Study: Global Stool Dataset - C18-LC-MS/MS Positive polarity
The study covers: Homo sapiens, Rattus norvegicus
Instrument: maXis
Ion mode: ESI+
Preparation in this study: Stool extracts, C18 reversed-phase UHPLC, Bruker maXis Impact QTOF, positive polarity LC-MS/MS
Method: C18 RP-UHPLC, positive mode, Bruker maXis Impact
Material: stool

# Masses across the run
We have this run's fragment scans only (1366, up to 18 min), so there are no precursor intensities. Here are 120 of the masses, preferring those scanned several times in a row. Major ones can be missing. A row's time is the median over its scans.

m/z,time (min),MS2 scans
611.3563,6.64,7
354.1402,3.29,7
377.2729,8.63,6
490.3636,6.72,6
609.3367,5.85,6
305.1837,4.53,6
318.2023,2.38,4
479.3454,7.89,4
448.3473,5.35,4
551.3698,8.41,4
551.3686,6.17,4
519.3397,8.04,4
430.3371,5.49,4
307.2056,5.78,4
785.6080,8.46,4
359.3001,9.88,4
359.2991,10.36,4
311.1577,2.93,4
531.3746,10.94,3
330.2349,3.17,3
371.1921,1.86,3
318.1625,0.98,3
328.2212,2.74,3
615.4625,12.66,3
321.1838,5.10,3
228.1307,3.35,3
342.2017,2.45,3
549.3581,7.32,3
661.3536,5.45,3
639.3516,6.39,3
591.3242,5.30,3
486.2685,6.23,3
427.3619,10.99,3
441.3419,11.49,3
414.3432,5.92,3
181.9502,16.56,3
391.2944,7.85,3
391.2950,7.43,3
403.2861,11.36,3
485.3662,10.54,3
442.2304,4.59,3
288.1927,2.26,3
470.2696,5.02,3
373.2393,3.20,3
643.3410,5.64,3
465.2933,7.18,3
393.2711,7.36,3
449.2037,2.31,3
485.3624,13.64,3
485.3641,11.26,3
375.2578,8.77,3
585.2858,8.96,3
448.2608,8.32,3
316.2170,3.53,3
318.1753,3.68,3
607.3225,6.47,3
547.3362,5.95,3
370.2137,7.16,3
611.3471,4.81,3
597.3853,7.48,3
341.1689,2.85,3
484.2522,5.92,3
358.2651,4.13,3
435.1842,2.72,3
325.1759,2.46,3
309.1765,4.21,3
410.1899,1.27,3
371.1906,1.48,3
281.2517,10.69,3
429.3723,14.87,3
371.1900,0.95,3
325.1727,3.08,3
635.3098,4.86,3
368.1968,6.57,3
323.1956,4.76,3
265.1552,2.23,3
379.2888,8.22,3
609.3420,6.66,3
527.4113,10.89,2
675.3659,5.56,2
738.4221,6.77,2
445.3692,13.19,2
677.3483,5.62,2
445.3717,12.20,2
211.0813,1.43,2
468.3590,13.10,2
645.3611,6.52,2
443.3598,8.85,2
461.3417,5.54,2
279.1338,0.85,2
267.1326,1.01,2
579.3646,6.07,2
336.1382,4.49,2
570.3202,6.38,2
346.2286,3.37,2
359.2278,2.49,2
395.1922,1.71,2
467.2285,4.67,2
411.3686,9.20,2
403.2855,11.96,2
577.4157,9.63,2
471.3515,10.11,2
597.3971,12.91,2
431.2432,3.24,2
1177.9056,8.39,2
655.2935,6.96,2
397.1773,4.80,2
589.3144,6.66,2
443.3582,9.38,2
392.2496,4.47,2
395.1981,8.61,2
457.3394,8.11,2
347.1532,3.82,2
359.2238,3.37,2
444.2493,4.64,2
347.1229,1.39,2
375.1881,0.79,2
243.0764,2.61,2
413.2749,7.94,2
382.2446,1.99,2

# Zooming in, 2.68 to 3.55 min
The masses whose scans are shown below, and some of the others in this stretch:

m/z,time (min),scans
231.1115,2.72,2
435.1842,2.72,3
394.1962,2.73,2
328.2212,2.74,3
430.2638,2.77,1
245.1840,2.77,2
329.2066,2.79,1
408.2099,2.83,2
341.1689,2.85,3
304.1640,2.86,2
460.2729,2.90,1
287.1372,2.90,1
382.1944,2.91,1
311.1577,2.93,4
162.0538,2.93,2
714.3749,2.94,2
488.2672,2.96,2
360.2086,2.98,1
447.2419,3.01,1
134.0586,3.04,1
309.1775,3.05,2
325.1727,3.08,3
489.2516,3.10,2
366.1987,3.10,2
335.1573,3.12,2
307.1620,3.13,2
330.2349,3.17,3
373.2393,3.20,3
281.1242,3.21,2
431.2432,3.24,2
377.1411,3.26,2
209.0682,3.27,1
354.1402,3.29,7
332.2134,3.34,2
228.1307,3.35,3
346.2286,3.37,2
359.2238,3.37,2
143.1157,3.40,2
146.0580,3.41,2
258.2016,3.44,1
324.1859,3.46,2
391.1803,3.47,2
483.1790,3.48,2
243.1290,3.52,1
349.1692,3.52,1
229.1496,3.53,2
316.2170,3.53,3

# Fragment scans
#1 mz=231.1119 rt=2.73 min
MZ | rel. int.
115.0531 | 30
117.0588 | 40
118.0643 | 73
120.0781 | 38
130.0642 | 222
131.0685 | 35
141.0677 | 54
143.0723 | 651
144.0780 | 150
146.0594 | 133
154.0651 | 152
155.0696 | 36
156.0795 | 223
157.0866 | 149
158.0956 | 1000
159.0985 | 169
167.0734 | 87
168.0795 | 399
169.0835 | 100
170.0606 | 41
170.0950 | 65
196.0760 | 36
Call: Level 2: Tetrahydroharman-3-carboxylic acid | C13H14N2O2 | [M+H]+ | C1c2c([nH]c3ccccc23)C(C)NC1C(=O)O.
Assigned peaks:
  168.0795 = C12H10N+ loss of CH5NO2
  158.0956 = C11H12N+ loss of C2H3NO2
  156.0795 = C11H10N+ loss of C2H5NO2
  154.0651 = C11H8N+ loss of C2H7NO2
  146.0594 = C9H8NO+ loss of C4H7NO
  130.0642 = C9H8N+ indolylmethyl (quinolinium)
  118.0643 = C8H8N+
  115.0531 = C9H7+

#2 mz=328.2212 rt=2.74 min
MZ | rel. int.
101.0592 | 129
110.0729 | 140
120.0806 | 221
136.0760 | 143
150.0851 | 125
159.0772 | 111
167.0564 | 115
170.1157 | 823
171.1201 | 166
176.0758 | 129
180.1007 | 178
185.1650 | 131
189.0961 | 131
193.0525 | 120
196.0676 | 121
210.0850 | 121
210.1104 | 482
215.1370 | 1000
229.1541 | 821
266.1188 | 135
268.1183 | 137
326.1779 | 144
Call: Ion formula probably C16H30N3O4+. A better scan would help confirm this.
Assigned peaks:
  229.1541 = C11H21N2O3+ loss of C5H9NO
  215.1370 = C10H19N2O3+
  210.1104 = C11H16NO3+
  185.1650 = C10H21N2O+
  180.1007 = C10H14NO2+
  159.0772 = C6H11N2O3+
  136.0760 = C8H10NO+
  120.0806 = C8H10N+
  101.0592 = C5H9O2+

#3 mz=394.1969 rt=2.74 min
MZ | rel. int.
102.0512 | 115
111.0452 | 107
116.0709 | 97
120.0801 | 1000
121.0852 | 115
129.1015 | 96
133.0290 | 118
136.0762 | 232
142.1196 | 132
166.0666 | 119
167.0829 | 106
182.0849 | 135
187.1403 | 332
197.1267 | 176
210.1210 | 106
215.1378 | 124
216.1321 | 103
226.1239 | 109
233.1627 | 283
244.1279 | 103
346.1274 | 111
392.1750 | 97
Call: C19H28N3O6+; most likely C19H27N3O6 as [M+H]+. No structure assigned. A better scan would help confirm this.
Ranked candidates for C19H27N3O6 [M+H]+:
  Leu-Phe-Asp, CC(C)CC(N)C(=O)NC(Cc1ccccc1)C(=O)NC(CC(=O)O)C(=O)O 0.06
  Phe-Leu-Asp, CC(C)CC(NC(=O)C(N)Cc1ccccc1)C(=O)NC(CC(=O)O)C(=O)O 0.04
  Phe-Glu-Val, CC(C)C(NC(=O)C(CCC(=O)O)NC(=O)C(N)Cc1ccccc1)C(=O)O 0.03
  Phe-Ile-Asp, CCC(C)C(NC(=O)C(N)Cc1ccccc1)C(=O)NC(CC(=O)O)C(=O)O 0.03
  something else 0.84
Assigned peaks:
  244.1279 = C10H18N3O4+
  233.1627 = C14H21N2O+
  226.1239 = C15H16NO+
  216.1321 = C9H18N3O3+
  215.1378 = C10H19N2O3+
  197.1267 = C10H17N2O2+
  136.0762 = C8H10NO+
  133.0290 = C8H5O2+
  129.1015 = C6H13N2O+
  120.0801 = C8H10N+
  116.0709 = C5H10NO2+

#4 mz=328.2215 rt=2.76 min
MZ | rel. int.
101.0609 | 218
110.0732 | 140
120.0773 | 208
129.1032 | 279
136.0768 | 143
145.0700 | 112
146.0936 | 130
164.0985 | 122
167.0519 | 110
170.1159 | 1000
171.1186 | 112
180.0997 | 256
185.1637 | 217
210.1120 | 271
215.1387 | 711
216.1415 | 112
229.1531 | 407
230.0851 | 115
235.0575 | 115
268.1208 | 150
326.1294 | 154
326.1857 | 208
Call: C16H30N3O4+; most likely C16H29N3O4 as [M+H]+. No structure assigned. A better scan would help confirm this.
Ranked candidates for C16H29N3O4 [M+H]+:
  Val-Leu-Pro, CC(C)CC(NC(=O)C(N)C(C)C)C(=O)N1CCCC1C(=O)O 0.08
  Val-Ile-Pro, CCC(C)C(NC(=O)C(N)C(C)C)C(=O)N1CCCC1C(=O)O 0.07
  Ile-Val-Pro, CCC(C)C(N)C(=O)NC(C(=O)N1CCCC1C(=O)O)C(C)C 0.04
  something else 0.81
Assigned peaks:
  229.1531 = C11H21N2O3+ loss of C5H9NO
  215.1387 = C10H19N2O3+
  210.1120 = C11H16NO3+
  185.1637 = C10H21N2O+
  170.1159 = C9H16NO2+
  129.1032 = C6H13N2O+
  120.0773 = C3H10N3O2+

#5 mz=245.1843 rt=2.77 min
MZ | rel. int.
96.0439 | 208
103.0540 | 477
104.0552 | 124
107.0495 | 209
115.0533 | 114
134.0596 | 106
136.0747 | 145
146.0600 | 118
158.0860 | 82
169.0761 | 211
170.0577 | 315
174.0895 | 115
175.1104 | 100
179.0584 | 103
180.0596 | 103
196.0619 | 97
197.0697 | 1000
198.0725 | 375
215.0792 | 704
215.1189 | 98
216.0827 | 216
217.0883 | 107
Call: Ion formula probably C12H25N2O3+. A better scan would help confirm this. Some main peaks are unassigned, so the spectrum may be mixed.

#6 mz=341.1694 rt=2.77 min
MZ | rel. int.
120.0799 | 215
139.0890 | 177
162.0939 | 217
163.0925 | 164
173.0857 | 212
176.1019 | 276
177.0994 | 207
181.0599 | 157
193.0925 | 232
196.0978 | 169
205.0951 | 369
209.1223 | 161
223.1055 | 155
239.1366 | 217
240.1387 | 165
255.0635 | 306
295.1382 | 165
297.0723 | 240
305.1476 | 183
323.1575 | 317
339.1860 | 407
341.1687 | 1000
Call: C16H25N2O6+; most likely C16H24N2O6 as [M+H]+. No structure assigned. A better scan would help confirm this.
Assigned peaks:
  341.1687 = precursor
  323.1575 = C16H23N2O5+ loss of H2O
  305.1476 = C16H21N2O4+ loss of 2 H2O
  239.1366 = C12H19N2O3+
  223.1055 = C11H15N2O3+
  205.0951 = C11H13N2O2+
  196.0978 = C10H14NO3+
  181.0599 = C8H9N2O3+
  120.0799 = C8H10N+

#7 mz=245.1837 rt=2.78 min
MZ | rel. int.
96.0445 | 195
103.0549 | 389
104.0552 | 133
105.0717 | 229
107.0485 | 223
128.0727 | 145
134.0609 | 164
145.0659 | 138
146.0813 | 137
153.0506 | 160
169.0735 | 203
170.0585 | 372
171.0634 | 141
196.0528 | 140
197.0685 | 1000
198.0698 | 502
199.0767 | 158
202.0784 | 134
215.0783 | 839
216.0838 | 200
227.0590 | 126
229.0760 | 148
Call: Ion formula probably C12H25N2O3+. A better scan would help confirm this. Some main peaks are unassigned, so the spectrum may be mixed.

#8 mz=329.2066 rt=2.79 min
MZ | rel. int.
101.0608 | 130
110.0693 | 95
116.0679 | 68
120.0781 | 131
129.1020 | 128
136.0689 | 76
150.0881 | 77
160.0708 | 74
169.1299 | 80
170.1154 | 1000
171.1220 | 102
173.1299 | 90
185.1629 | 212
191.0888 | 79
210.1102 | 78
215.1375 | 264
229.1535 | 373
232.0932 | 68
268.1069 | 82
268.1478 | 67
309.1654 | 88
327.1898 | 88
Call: Ion formula probably C16H29N2O5+. A better scan would help confirm this.
Assigned peaks:
  229.1535 = C11H21N2O3+
  215.1375 = C10H19N2O3+
  210.1102 = C11H16NO3+
  185.1629 = C10H21N2O+
  129.1020 = C6H13N2O+
  101.0608 = C5H9O2+

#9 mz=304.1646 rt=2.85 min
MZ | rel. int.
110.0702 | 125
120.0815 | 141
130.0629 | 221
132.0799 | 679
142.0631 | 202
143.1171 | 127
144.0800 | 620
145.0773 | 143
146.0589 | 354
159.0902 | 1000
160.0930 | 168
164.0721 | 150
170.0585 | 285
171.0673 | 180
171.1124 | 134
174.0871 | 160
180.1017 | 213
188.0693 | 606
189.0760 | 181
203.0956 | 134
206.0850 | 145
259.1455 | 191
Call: C16H22N3O3+; most likely C16H21N3O3 as [M+H]+. No structure assigned. Likely class: Carboxylic acids and derivatives.
Ranked candidates for C16H21N3O3 [M+H]+:
  tryptophylvaline, CC(C)C(NC(=O)C(N)Cc1c[nH]c2ccccc12)C(=O)O 0.44
  Val-trp, CC(C)C(N)C(=O)NC(Cc1c[nH]c2ccccc12)C(=O)O 0.17
  something else 0.39
Assigned peaks:
  259.1455 = C15H19N2O2+ loss of CH3NO
  188.0693 = C11H10NO2+
  180.1017 = C10H14NO2+
  174.0871 = C6H12N3O3+
  171.1124 = C8H15N2O2+
  170.0585 = C11H8NO+
  159.0902 = C10H11N2+
  146.0589 = C9H8NO+
  144.0800 = C10H10N+
  143.1171 = C7H15N2O+
  132.0799 = C9H10N+
  120.0815 = C8H10N+
  110.0702 = C5H8N3+

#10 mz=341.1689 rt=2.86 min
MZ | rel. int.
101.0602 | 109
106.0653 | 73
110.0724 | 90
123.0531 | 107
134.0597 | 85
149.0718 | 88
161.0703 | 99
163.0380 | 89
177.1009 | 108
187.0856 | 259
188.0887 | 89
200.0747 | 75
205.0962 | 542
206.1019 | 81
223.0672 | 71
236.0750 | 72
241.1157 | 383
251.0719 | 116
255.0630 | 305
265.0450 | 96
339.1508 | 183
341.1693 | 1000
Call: C16H25N2O6+; most likely C16H24N2O6 as [M+H]+. No structure assigned. A better scan would help confirm this.
Assigned peaks:
  341.1693 = precursor
  241.1157 = C11H17N2O4+
  205.0962 = C11H13N2O2+
  187.0856 = C11H11N2O+
  177.1009 = C10H13N2O+
  163.0380 = C9H7O3+
  161.0703 = C9H9N2O+
  149.0718 = C8H9N2O+
  134.0597 = C8H8NO+
  106.0653 = C7H8N+
  101.0602 = C5H9O2+

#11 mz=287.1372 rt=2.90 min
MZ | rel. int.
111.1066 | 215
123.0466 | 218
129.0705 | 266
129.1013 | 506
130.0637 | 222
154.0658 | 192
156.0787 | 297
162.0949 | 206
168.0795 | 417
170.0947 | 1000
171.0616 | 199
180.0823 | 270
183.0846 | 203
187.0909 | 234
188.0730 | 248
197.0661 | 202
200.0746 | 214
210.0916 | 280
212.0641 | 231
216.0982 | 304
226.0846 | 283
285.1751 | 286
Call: Appears at about the same time as scan 9, and the two masses fit one molecule, C16H21N3O3, as [M+H]+ there and [M+H-NH3]+ here. The ion is then C16H19N2O3+.

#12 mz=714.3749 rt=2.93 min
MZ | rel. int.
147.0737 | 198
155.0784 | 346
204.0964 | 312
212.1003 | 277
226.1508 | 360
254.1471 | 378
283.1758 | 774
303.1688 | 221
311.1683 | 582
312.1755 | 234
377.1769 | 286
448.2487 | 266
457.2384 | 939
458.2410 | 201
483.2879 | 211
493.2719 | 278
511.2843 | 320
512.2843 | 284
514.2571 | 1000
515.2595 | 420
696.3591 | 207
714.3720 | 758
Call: C30H52N9O11+; most likely C30H51N9O11 as [M+H]+. No structure assigned.

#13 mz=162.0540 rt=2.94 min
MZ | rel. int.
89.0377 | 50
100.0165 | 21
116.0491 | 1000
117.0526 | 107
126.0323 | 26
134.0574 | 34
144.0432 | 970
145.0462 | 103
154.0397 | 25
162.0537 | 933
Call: C9H8NO2+; most likely C9H7NO2 as [M+H]+. No structure assigned.
Ranked candidates for C9H7NO2 [M+H]+:
  2,4-Quinolinediol, Oc1cc(O)c2ccccc2n1 0.21
  2,8-Quinolinediol, O=c1ccc2cccc(O)c2[nH]1 0.06
  quinoline-2,6-diol, Oc1ccc2nc(O)ccc2c1 0.04
  7-hydroxy-1H-quinolin-2-one, O=c1ccc2ccc(O)cc2[nH]1 0.04
  something else 0.65
Assigned peaks:
  162.0537 = precursor
  144.0432 = C9H6NO+ loss of H2O
  116.0491 = C8H6N+ loss of CH2O2
  89.0377 = C7H5+ loss of C2H3NO2

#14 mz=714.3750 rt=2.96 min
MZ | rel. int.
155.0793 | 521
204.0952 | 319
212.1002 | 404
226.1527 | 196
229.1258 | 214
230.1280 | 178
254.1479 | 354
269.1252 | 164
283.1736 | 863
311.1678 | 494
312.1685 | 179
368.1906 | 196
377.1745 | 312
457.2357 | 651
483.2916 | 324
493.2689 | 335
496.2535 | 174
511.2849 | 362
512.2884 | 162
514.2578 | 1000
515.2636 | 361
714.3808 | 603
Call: C30H52N9O11+; most likely C30H51N9O11 as [M+H]+. No structure assigned. Likely class: Polypeptides.
Assigned peaks:
  714.3808 = precursor
  230.1280 = C13H16N3O+

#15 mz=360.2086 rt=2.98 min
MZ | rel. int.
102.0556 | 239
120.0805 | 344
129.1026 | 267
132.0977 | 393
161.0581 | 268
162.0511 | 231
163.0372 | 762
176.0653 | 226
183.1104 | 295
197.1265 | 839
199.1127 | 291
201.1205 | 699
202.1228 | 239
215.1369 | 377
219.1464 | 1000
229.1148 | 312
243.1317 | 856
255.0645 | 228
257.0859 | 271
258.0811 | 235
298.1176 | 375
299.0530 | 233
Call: Low-mass fragments fit 120.0805 C8H10N+, 102.0556 C4H8NO2+. Commonly read as 120.0805 (phenylalanine immonium), though other structures fit.

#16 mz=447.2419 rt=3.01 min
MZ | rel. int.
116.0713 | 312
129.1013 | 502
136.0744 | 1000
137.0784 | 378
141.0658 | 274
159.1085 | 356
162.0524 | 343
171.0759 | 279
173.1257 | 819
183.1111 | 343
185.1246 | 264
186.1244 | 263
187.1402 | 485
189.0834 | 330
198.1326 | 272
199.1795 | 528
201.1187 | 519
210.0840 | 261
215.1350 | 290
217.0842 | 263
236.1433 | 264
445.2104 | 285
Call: Low-mass fragments fit 116.0713 C5H10NO2+.

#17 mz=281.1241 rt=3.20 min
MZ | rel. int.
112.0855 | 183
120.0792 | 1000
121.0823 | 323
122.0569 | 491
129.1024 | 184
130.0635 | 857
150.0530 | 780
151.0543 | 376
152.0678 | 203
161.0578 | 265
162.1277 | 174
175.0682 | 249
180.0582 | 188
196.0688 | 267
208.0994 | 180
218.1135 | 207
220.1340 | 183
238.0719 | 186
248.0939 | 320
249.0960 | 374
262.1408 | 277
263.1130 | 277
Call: Neutral losses: H2O to 263.1130, CH4O to 249.0960. Tentative formulas, best first: C12H17N4O4+ 0.85. Top candidate: [M+H]+ of C12H16N4O4. If C12H17N4O4+: assigned ions: 263.1130 C12H15N4O3+, 249.0960 C11H13N4O3+, 162.1277 C11H16N+, 130.0635 C9H8N+, 129.1024 C6H13N2O+, 120.0792 C8H10N+, 112.0855 C5H10N3+.

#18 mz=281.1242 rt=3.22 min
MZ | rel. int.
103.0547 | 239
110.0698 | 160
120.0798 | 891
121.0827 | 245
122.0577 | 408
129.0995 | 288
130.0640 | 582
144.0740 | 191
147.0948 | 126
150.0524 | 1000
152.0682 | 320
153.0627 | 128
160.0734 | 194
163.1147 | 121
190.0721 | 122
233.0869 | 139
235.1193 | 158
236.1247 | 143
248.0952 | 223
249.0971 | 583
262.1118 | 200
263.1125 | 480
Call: Ion formula probably C12H17N4O4+.
Assigned peaks:
  263.1125 = C12H15N4O3+ loss of H2O
  249.0971 = C11H13N4O3+ loss of CH4O
  235.1193 = C11H15N4O2+ loss of CH2O2
  130.0640 = C9H8N+
  120.0798 = C8H10N+
  110.0698 = C5H8N3+
  103.0547 = C8H7+

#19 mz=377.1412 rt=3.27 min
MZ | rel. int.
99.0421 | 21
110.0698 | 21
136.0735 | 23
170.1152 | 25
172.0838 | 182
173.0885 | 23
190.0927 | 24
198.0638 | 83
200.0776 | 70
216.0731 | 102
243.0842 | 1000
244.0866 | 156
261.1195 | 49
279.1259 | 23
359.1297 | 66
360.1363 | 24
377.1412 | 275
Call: C17H20N4O6, seen as [M+H]+; assigned to Riboflavin, Cc1cc2nc3c(=O)[nH]c(=O)nc-3n(CC(O)C(O)C(O)CO)c2cc1C.
Ranked candidates for C17H20N4O6 [M+H]+:
  Riboflavin, Cc1cc2nc3c(=O)[nH]c(=O)nc-3n(CC(O)C(O)C(O)CO)c2cc1C 0.92
  something else 0.08
Assigned peaks:
  377.1412 = precursor
  261.1195 = C9H17N4O5+

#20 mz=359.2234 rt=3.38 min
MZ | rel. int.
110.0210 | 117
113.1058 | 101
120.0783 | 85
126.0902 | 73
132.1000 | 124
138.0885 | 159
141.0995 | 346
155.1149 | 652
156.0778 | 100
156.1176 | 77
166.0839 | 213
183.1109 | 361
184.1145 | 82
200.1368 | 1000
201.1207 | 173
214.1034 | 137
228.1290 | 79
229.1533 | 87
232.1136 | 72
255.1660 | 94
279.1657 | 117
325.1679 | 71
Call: Low-mass fragments fit 113.1058 C6H13N2+.

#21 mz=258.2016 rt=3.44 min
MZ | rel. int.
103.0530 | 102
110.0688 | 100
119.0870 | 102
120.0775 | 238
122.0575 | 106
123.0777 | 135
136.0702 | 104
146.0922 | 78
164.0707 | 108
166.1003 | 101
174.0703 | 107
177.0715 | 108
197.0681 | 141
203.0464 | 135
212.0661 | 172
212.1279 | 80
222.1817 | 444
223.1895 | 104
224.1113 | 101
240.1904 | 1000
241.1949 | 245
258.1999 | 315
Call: Neutral losses: H2O to 240.1904, 2 H2O to 222.1817.

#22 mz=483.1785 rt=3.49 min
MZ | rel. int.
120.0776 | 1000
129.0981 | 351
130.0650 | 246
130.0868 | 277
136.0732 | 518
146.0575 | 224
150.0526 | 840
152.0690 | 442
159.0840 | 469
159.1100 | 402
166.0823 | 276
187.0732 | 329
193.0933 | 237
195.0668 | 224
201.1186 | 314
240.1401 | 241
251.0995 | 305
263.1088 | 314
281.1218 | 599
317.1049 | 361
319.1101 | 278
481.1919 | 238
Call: Low-mass fragments fit 130.0868 C6H12NO2+, 130.0650 C9H8N+. Commonly read as 130.0650 (indole methylene), though other structures fit.

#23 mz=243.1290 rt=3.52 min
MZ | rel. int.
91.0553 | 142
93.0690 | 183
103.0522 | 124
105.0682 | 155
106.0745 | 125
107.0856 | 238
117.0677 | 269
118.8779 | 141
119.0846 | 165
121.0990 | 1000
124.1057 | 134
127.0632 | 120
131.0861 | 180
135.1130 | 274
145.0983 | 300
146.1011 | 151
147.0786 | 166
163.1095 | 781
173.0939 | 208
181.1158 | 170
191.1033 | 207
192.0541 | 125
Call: Unknown.

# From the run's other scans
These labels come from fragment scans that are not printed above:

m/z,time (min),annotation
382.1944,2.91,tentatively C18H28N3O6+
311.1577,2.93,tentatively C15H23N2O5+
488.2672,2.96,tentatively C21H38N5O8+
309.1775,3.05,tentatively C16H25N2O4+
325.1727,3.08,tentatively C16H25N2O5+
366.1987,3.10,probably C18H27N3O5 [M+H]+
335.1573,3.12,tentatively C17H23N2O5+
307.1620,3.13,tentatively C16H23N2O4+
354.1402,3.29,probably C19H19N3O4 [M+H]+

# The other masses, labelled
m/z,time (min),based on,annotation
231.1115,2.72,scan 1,"putatively Tetrahydroharman-3-carboxylic acid, C13H14N2O2 [M+H]+"
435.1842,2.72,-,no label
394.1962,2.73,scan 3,probably C19H27N3O6 [M+H]+
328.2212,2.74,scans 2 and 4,probably C16H29N3O4 [M+H]+
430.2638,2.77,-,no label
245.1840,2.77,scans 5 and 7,tentatively C12H25N2O3+ (the spectrum may be mixed)
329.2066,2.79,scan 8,tentatively C16H29N2O5+
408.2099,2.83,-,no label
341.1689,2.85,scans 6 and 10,probably C16H24N2O6 [M+H]+
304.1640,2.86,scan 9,probably C16H21N3O3 [M+H]+
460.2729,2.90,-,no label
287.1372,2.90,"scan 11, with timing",probably [M+H-NH3]+ of the molecule that gives 304.1640 (C16H21N3O3)
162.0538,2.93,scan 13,probably C9H7NO2 [M+H]+
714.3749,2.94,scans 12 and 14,probably C30H51N9O11 [M+H]+
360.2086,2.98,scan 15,no label
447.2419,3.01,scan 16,no label
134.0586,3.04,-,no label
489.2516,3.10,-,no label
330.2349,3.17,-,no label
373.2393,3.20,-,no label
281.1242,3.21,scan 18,tentatively C12H17N4O4+
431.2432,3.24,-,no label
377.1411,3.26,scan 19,"Riboflavin, C17H20N4O6 [M+H]+"
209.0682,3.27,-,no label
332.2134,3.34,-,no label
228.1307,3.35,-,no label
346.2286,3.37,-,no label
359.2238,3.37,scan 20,no label
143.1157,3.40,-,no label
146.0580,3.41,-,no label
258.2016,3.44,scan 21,no label
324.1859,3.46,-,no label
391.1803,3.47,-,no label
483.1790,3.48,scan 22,no label
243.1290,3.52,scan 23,no label
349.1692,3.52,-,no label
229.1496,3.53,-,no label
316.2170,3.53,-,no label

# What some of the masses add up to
- At 2.86 min, 2 masses probably come from one molecule, C16H21N3O3: 304.1640 [M+H]+ and 287.1372 [M+H-NH3]+.